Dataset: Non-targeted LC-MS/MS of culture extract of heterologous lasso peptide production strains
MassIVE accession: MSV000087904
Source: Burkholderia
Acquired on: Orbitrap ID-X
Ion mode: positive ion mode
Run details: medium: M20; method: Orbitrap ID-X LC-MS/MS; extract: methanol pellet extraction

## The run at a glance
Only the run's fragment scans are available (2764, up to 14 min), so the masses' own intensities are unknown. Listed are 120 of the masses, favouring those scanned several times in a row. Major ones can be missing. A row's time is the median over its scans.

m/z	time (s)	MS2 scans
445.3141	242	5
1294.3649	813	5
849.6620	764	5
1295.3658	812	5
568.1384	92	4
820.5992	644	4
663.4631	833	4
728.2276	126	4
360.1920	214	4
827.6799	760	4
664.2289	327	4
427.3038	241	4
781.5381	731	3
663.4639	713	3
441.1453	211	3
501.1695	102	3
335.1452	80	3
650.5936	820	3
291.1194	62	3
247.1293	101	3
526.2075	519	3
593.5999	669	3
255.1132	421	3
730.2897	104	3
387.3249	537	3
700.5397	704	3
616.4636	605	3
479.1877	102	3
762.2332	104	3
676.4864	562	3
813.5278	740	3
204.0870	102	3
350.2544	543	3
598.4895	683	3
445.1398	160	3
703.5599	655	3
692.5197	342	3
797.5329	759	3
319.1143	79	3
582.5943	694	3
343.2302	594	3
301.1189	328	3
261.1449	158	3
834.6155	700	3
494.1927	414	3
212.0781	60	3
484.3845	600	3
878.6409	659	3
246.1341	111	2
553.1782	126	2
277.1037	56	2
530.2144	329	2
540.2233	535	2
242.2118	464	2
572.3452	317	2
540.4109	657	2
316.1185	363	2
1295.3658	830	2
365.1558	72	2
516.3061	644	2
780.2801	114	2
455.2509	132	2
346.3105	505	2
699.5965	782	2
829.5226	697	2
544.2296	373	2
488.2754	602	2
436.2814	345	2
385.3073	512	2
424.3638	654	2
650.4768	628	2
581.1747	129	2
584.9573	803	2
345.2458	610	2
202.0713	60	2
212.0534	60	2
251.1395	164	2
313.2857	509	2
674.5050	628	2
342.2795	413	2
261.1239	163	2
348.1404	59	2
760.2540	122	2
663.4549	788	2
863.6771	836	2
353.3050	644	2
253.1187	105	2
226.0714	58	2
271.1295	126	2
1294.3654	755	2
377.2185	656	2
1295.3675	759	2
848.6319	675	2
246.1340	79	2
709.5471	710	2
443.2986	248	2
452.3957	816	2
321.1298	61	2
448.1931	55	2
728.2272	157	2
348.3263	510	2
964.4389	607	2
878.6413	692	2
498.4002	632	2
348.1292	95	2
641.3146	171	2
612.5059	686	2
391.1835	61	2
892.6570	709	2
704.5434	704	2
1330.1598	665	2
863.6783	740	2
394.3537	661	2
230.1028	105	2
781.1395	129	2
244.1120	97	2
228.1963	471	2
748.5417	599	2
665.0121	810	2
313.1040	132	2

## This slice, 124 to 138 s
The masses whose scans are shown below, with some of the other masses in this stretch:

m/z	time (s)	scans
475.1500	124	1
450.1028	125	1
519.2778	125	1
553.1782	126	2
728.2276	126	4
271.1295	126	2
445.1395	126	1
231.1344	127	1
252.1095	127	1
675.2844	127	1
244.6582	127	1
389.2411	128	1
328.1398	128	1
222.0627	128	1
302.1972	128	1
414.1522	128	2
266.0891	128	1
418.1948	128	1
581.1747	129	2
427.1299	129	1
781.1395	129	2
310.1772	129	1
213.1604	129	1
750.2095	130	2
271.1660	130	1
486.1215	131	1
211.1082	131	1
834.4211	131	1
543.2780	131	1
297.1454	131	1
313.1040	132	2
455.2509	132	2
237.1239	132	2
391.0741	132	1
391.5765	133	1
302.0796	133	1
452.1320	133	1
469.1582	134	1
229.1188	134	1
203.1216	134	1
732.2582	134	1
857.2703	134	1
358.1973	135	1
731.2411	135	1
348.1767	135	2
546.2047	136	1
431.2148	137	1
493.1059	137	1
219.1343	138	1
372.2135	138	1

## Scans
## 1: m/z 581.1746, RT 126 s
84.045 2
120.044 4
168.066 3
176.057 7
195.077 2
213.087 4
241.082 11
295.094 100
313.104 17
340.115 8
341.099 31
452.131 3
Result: Candidate ion formulas, none certain: C27H30N2NaO11+ 0.30.

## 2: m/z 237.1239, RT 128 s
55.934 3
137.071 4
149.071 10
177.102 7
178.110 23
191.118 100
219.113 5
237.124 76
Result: C12H17N2O3+; most likely C12H16N2O3 as [M+H]+. No structure assigned. Confidence 0.77.
Peak formulas, by exact mass:
149.071 C8H9N2O+ loss of C4H8O2
177.102 C10H13N2O+ loss of C2H4O2
178.110 C10H14N2O+•
191.118 C11H15N2O+ loss of CH2O2
219.113 C12H15N2O2+ loss of H2O
237.124 C12H17N2O3+ (precursor)

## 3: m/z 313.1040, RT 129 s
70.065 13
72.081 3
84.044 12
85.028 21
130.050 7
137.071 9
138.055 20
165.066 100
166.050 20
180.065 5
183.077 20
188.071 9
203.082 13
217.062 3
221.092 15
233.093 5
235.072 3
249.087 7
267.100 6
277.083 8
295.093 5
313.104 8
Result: C13H17N2O7+; most likely C13H16N2O7 as [M+H]+. No structure assigned. Confidence 0.74. Class: Carboxylic acids and derivatives.
Peak formulas, by exact mass:
70.065 C4H8N+
84.044 C4H6NO+
85.028 C4H5O2+
130.050 C5H8NO3+
137.071 C7H9N2O+
138.055 C7H8NO2+
165.066 C8H9N2O2+
166.050 C8H8NO3+
180.065 C9H10NO3+
183.077 C8H11N2O3+
188.071 C11H10NO2+
203.082 C11H11N2O2+
221.092 C11H13N2O3+ loss of C2H4O4
249.087 C12H13N2O4+ loss of CH2O2 + H2O
295.093 C13H15N2O6+ loss of H2O
313.104 C13H17N2O7+ (precursor)

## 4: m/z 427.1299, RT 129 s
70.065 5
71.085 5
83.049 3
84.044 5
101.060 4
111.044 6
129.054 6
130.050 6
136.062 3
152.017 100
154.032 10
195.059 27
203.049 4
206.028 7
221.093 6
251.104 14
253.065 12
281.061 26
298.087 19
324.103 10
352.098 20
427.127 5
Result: Mass differences fit C2H5NO2 to 352.098, C5H7NO3 to 298.087. Small ions: 130.050 C5H8NO3+, 111.044 C6H7O2+, 84.044 C4H6NO+, 71.085 C5H11+, 70.065 C4H8N+.

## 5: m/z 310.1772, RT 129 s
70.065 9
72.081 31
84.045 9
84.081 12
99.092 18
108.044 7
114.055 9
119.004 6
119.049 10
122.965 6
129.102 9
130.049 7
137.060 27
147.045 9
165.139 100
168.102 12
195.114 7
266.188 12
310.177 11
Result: Ion formula probably C15H24N3O4+. The call may need more than this one scan. Confidence 0.65.
Ranked candidates for C15H23N3O4 [M+H]+:
0.35 Pro-Pro-Pro, O=C(O)C1CCCN1C(=O)C1CCCN1C(=O)C1CCCN1
0.65 none of these
Peak formulas, by exact mass:
70.065 C4H8N+
72.081 C4H10N+
84.045 C4H6NO+
84.081 C5H10N+
99.092 C5H11N2+
108.044 C6H6NO+
114.055 C5H8NO2+
119.049 C8H7O+
129.102 C6H13N2O+
130.049 C5H8NO3+
137.060 C8H9O2+
147.045 C9H7O2+
165.139 C10H17N2+
168.102 C9H14NO2+
310.177 C15H24N3O4+ (precursor)

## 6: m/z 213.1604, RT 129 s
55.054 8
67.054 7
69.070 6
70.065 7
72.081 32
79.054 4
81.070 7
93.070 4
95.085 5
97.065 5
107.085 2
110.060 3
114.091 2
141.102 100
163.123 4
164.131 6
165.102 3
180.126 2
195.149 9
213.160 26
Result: Ion formula C11H21N2O2+; adduct and structure open. Confidence 0.99.
Peak formulas, by exact mass:
55.054 C4H7+
67.054 C5H7+
69.070 C5H9+
70.065 C4H8N+
72.081 C4H10N+
81.070 C6H9+
93.070 C7H9+
95.085 C7H11+
97.065 C6H9O+
141.102 C7H13N2O+ loss of C4H8O
195.149 C11H19N2O+ loss of H2O
213.160 C11H21N2O2+ (precursor)

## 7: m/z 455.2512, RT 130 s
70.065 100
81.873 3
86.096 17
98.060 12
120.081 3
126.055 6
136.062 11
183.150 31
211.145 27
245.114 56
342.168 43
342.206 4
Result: C21H35N4O7+; most likely C21H34N4O7 as [M+H]+. No structure assigned. Confidence 1.00. Class: Polypeptides.
Ranked candidates for C21H34N4O7 [M+H]+:
0.09 CC(C)CC(N)C(=O)N1CCCC1C(=O)N1CCCC1C(=O)NC(CCC(=O)O)C(=O)O (in silico)
0.09 CCC(C)C(N)C(=O)N1CCCC1C(=O)N1CCCC1C(=O)NC(CCC(=O)O)C(=O)O (in silico)
0.82 none of these
Peak formulas, by exact mass:
70.065 C4H8N+
86.096 C5H12N+
98.060 C5H8NO+
126.055 C6H8NO2+
183.150 C10H19N2O+
211.145 C11H19N2O2+
245.114 C10H17N2O5+

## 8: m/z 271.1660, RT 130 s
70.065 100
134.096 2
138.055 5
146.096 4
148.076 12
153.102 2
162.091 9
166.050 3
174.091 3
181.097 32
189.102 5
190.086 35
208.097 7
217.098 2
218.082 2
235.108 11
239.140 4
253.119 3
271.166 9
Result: C13H23N2O4+; most likely C13H22N2O4 as [M+H]+. No structure assigned. A better scan would help confirm this. Confidence 0.72.
Peak formulas, by exact mass:
70.065 C4H8N+
138.055 C7H8NO2+
148.076 C9H10NO+
162.091 C10H12NO+
181.097 C9H13N2O2+ loss of C4H10O2
189.102 C11H13N2O+
190.086 C11H12NO2+
208.097 C11H14NO3+
239.140 C12H19N2O3+ loss of CH4O
271.166 C13H23N2O4+ (precursor)

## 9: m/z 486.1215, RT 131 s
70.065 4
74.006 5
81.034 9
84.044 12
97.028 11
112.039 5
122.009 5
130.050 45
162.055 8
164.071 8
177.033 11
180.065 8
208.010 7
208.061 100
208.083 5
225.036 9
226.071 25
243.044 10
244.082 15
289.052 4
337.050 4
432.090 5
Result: Small ions: 130.050 C5H8NO3+, 112.039 C5H6NO2+, 84.044 C4H6NO+, 81.034 C5H5O+. Candidate ion formulas, none certain: C15H24N3O15+ 0.18; C16H28N3O10S2+ 0.14.

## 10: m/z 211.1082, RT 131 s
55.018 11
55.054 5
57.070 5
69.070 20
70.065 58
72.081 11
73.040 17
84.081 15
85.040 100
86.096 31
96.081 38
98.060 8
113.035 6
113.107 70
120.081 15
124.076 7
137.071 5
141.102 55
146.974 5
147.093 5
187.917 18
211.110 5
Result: Ion formula C10H15N2O3+; adduct and structure open. Confidence 0.94.
Ranked candidates for C10H14N2O3 [M+H]+:
0.15 1-acetyl-3-(2-methylpropylidene)piperazine-2,5-dione, CC(=O)N1CC(=O)NC(=CC(C)C)C1=O
0.85 none of these
Peak formulas, by exact mass:
55.018 C3H3O+
55.054 C4H7+
57.070 C4H9+
69.070 C5H9+
70.065 C4H8N+
72.081 C4H10N+
73.040 C2H5N2O+
84.081 C5H10N+
85.040 C3H5N2O+
86.096 C5H12N+
96.081 C6H10N+
98.060 C5H8NO+
113.035 C4H5N2O2+ loss of C6H10O
113.107 C6H13N2+ loss of C4H2O3
120.081 C8H10N+ loss of C2H5NO3
124.076 C7H10NO+ loss of C3H5NO2
137.071 C7H9N2O+ loss of C3H6O2
141.102 C7H13N2O+ loss of C3H2O2
211.110 C10H15N2O3+ (precursor)

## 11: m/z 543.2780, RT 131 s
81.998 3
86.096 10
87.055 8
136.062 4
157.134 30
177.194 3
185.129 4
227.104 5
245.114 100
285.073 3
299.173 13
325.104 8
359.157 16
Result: C23H39N6O9+; most likely C23H38N6O9 as [M+H]+. No structure assigned. Confidence 0.99. Class: Polypeptides.
Peak formulas, by exact mass:
86.096 C5H12N+
87.055 C3H7N2O+
157.134 C8H17N2O+
185.129 C9H17N2O2+
227.104 C11H11N6+
325.104 C14H17N2O7+

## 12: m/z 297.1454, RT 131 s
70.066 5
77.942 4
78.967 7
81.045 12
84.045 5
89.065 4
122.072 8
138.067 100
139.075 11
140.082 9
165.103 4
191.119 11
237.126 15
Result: Small ions: 84.045 C4H6NO+, 81.045 C4H5N2+.

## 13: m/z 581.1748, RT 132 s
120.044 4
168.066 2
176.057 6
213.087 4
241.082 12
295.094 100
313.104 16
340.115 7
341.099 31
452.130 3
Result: Candidate ion formulas, none certain: C27H30N2NaO11+ 0.18.

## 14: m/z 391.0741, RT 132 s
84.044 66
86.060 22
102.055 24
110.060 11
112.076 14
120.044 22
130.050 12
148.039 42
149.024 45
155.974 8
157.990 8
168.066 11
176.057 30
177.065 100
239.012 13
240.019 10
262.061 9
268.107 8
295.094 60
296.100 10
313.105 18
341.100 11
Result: Small ions: 168.066 C8H10NO3+, 130.050 C5H8NO3+, 112.076 C6H10NO+, 110.060 C6H8NO+, 102.055 C4H8NO2+, 86.060 C4H8NO+, 84.044 C4H6NO+.

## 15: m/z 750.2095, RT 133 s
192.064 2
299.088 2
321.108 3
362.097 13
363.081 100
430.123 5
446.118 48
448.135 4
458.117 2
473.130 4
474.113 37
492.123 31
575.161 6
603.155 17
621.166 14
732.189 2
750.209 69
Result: C30H33N9NaO13+; most likely C30H33N9O13 as [M+Na]+. No structure assigned. Confidence 0.77. Class: Carboxylic acids and derivatives. Another ion of the same compound would help confirm this.
Peak formulas, by exact mass:
621.166 C25H26N8NaO10+
750.209 C30H33N9NaO13+ (precursor)

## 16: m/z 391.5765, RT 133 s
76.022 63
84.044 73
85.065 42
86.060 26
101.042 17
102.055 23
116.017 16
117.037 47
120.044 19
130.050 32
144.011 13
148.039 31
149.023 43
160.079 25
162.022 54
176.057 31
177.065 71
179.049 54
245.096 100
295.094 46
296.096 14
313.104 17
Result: Small ions: 130.050 C5H8NO3+, 102.055 C4H8NO2+, 86.060 C4H8NO+, 85.065 C5H9O+, 84.044 C4H6NO+.

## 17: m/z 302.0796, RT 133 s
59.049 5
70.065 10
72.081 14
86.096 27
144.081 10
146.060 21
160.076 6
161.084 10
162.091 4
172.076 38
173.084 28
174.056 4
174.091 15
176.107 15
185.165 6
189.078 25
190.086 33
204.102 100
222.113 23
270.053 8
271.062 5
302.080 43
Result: Mass differences fit HPO3 to 222.113, H3PO4 to 204.102. Candidate ion formulas, none certain: C12H17NO6P+ 0.61; C13H17ClNO5+ 0.11. The first would be C12H16NO6P as [M+H]+. Assuming C12H17NO6P+: fragments: 270.053 C11H13NO5P+, 222.113 C12H16NO3+, 204.102 C12H14NO2+, 190.086 C11H12NO2+, 176.107 C11H14NO+, 174.091 C11H12NO+, 174.056 C10H8NO2+, 172.076 C11H10NO+, 162.091 C10H12NO+, 160.076 C10H10NO+, 146.060 C9H8NO+, 144.081 C10H10N+, 86.096 C5H12N+, 72.081 C4H10N+, 70.065 C4H8N+, 59.049 C3H7O+.

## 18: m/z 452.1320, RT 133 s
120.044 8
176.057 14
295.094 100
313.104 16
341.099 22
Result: Candidate ion formulas, none certain: C20H26N3O5S2+ 0.44.

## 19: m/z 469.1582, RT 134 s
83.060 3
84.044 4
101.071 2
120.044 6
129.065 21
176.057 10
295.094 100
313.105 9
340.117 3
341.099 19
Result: Small ions: 129.065 C5H9N2O2+. Candidate ion formulas, none certain: C20H21N8O6+ 0.13.

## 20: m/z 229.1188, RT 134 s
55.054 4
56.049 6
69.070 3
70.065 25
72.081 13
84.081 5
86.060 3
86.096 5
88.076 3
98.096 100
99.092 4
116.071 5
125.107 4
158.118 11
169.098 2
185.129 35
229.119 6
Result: C10H17N2O4+; most likely C10H16N2O4 as [M+H]+. No structure assigned. Confidence 0.82.
Peak formulas, by exact mass:
56.049 C3H6N+
70.065 C4H8N+
72.081 C4H10N+
84.081 C5H10N+
86.096 C5H12N+
98.096 C6H12N+
116.071 C5H10NO2+
125.107 C7H13N2+
158.118 C8H16NO2+ loss of C2HNO2
185.129 C9H17N2O2+ loss of CO2
229.119 C10H17N2O4+ (precursor)

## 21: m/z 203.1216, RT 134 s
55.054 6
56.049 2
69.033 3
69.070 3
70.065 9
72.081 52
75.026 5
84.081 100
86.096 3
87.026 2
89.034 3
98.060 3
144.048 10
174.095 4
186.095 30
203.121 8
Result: Ion formula C9H19N2OS+; adduct and structure open. Confidence 0.98.
Ranked candidates for C9H18N2OS [M+H]+:
0.26 N-(4-aminobutyl)thiolane-3-carboxamide, NCCCCNC(=O)C1CCSC1
0.03 C=CCSCC(=O)NCCCCN (in silico)
0.71 none of these
Peak formulas, by exact mass:
55.054 C4H7+
70.065 C4H8N+
72.081 C4H10N+
75.026 C3H7S+
84.081 C5H10N+
144.048 C6H10NOS+ loss of C3H9N
186.095 C9H16NOS+ loss of NH3
203.121 C9H19N2OS+ (precursor)

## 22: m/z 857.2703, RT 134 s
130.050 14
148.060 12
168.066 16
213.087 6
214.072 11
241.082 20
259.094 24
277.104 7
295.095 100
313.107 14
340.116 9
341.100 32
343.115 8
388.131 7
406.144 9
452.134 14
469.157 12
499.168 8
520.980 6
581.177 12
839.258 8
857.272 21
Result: Small ions: 168.066 C8H10NO3+, 130.050 C5H8NO3+.

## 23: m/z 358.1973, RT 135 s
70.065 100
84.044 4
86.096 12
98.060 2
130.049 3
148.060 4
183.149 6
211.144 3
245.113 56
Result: [M+H]+ of C16H27N3O6; a weak lead is Ile-Pro-Glu, CCC(C)C(N)C(=O)N1CCCC1C(=O)NC(CCC(=O)O)C(=O)O or something close to it. Confidence 0.53.
Ranked candidates for C16H27N3O6 [M+H]+:
0.13 Ile-Pro-Glu, CCC(C)C(N)C(=O)N1CCCC1C(=O)NC(CCC(=O)O)C(=O)O
0.10 Leu-Pro-Glu, CC(C)CC(N)C(=O)N1CCCC1C(=O)NC(CCC(=O)O)C(=O)O
0.77 none of these
Peak formulas, by exact mass:
70.065 C4H8N+
84.044 C4H6NO+
86.096 C5H12N+
183.149 C10H19N2O+
245.113 C10H17N2O5+

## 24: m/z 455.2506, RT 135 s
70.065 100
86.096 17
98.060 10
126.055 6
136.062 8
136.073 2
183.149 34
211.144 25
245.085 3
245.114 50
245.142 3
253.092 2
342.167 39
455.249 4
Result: C21H35N4O7+; most likely C21H34N4O7 as [M+H]+. No structure assigned. Confidence 1.00. Class: Polypeptides.
Ranked candidates for C21H34N4O7 [M+H]+:
0.09 CC(C)CC(N)C(=O)N1CCCC1C(=O)N1CCCC1C(=O)NC(CCC(=O)O)C(=O)O (in silico)
0.09 CCC(C)C(N)C(=O)N1CCCC1C(=O)N1CCCC1C(=O)NC(CCC(=O)O)C(=O)O (in silico)
0.82 none of these
Peak formulas, by exact mass:
70.065 C4H8N+
86.096 C5H12N+
98.060 C5H8NO+
126.055 C6H8NO2+
183.149 C10H19N2O+
211.144 C11H19N2O2+
245.114 C10H17N2O5+
342.167 C15H24N3O6+
455.249 C21H35N4O7+ (precursor)

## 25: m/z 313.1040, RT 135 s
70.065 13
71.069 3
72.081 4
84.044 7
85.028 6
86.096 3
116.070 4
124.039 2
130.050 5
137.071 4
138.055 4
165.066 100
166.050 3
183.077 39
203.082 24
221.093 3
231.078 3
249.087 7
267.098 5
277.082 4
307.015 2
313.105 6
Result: Ion formula C13H17N2O7+; adduct and structure open. Confidence 0.99. Class: Carboxylic acids and derivatives.
Peak formulas, by exact mass:
70.065 C4H8N+
72.081 C4H10N+
84.044 C4H6NO+
85.028 C4H5O2+
130.050 C5H8NO3+
137.071 C7H9N2O+
165.066 C8H9N2O2+
183.077 C8H11N2O3+
203.082 C11H11N2O2+
249.087 C12H13N2O4+ loss of CH2O2 + H2O
267.098 C12H15N2O5+ loss of CH2O2
277.082 C13H13N2O5+ loss of 2 H2O
313.105 C13H17N2O7+ (precursor)

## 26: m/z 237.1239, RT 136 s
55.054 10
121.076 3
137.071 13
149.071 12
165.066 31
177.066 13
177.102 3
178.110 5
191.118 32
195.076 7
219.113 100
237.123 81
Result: C12H17N2O3+; most likely C12H16N2O3 as [M+H]+. No structure assigned. Confidence 0.96.
Peak formulas, by exact mass:
55.054 C4H7+
137.071 C7H9N2O+
149.071 C8H9N2O+ loss of C4H8O2
165.066 C8H9N2O2+ loss of C4H8O
177.066 C9H9N2O2+ loss of C3H8O
191.118 C11H15N2O+ loss of CH2O2
195.076 C9H11N2O3+ loss of C3H6
219.113 C12H15N2O2+ loss of H2O
237.123 C12H17N2O3+ (precursor)

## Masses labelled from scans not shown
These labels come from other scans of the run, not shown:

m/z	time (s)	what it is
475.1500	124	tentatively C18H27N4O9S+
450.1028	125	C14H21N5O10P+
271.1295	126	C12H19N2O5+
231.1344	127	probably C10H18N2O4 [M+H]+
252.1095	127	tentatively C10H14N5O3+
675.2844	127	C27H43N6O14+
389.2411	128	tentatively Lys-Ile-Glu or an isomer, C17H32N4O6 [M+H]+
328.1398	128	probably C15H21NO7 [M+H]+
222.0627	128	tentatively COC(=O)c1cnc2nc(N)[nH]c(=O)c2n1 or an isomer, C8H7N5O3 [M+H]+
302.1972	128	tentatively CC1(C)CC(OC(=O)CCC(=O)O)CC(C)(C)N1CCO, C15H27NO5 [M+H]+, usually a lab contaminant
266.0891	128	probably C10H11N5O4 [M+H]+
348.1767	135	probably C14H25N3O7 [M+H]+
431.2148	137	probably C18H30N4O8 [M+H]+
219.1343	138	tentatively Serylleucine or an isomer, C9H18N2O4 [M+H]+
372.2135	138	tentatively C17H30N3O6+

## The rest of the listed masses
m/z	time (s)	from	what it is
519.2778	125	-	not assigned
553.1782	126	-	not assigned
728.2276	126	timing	probably [M+H]+ of the molecule that gives 750.2095 (C30H33N9O13)
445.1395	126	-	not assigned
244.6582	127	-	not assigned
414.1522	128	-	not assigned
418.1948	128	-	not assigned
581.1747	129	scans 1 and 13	not assigned
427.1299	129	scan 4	not assigned
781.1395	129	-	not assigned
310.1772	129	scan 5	tentatively C15H24N3O4+
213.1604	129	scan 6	C11H21N2O2+
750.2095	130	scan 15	probably C30H33N9O13 [M+Na]+
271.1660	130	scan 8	probably C13H22N2O4 [M+H]+
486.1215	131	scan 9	not assigned
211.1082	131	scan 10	C10H15N2O3+
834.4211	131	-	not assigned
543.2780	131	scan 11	probably C23H38N6O9 [M+H]+
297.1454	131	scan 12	not assigned
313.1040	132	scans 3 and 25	probably C13H16N2O7 [M+H]+
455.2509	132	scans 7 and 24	probably C21H34N4O7 [M+H]+
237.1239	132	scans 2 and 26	probably C12H16N2O3 [M+H]+
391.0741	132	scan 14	not assigned
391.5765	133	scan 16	not assigned
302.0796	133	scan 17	not assigned
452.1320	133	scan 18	not assigned
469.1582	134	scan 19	not assigned
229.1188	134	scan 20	probably C10H16N2O4 [M+H]+
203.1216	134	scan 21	C9H19N2OS+
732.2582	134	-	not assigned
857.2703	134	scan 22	not assigned
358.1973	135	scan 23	tentatively Ile-Pro-Glu or an isomer, C16H27N3O6 [M+H]+
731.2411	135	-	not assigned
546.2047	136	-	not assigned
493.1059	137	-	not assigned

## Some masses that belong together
- At 130 s, 2 masses probably come from one molecule, C30H33N9O13: 750.2095 [M+Na]+ and 728.2276 [M+H]+.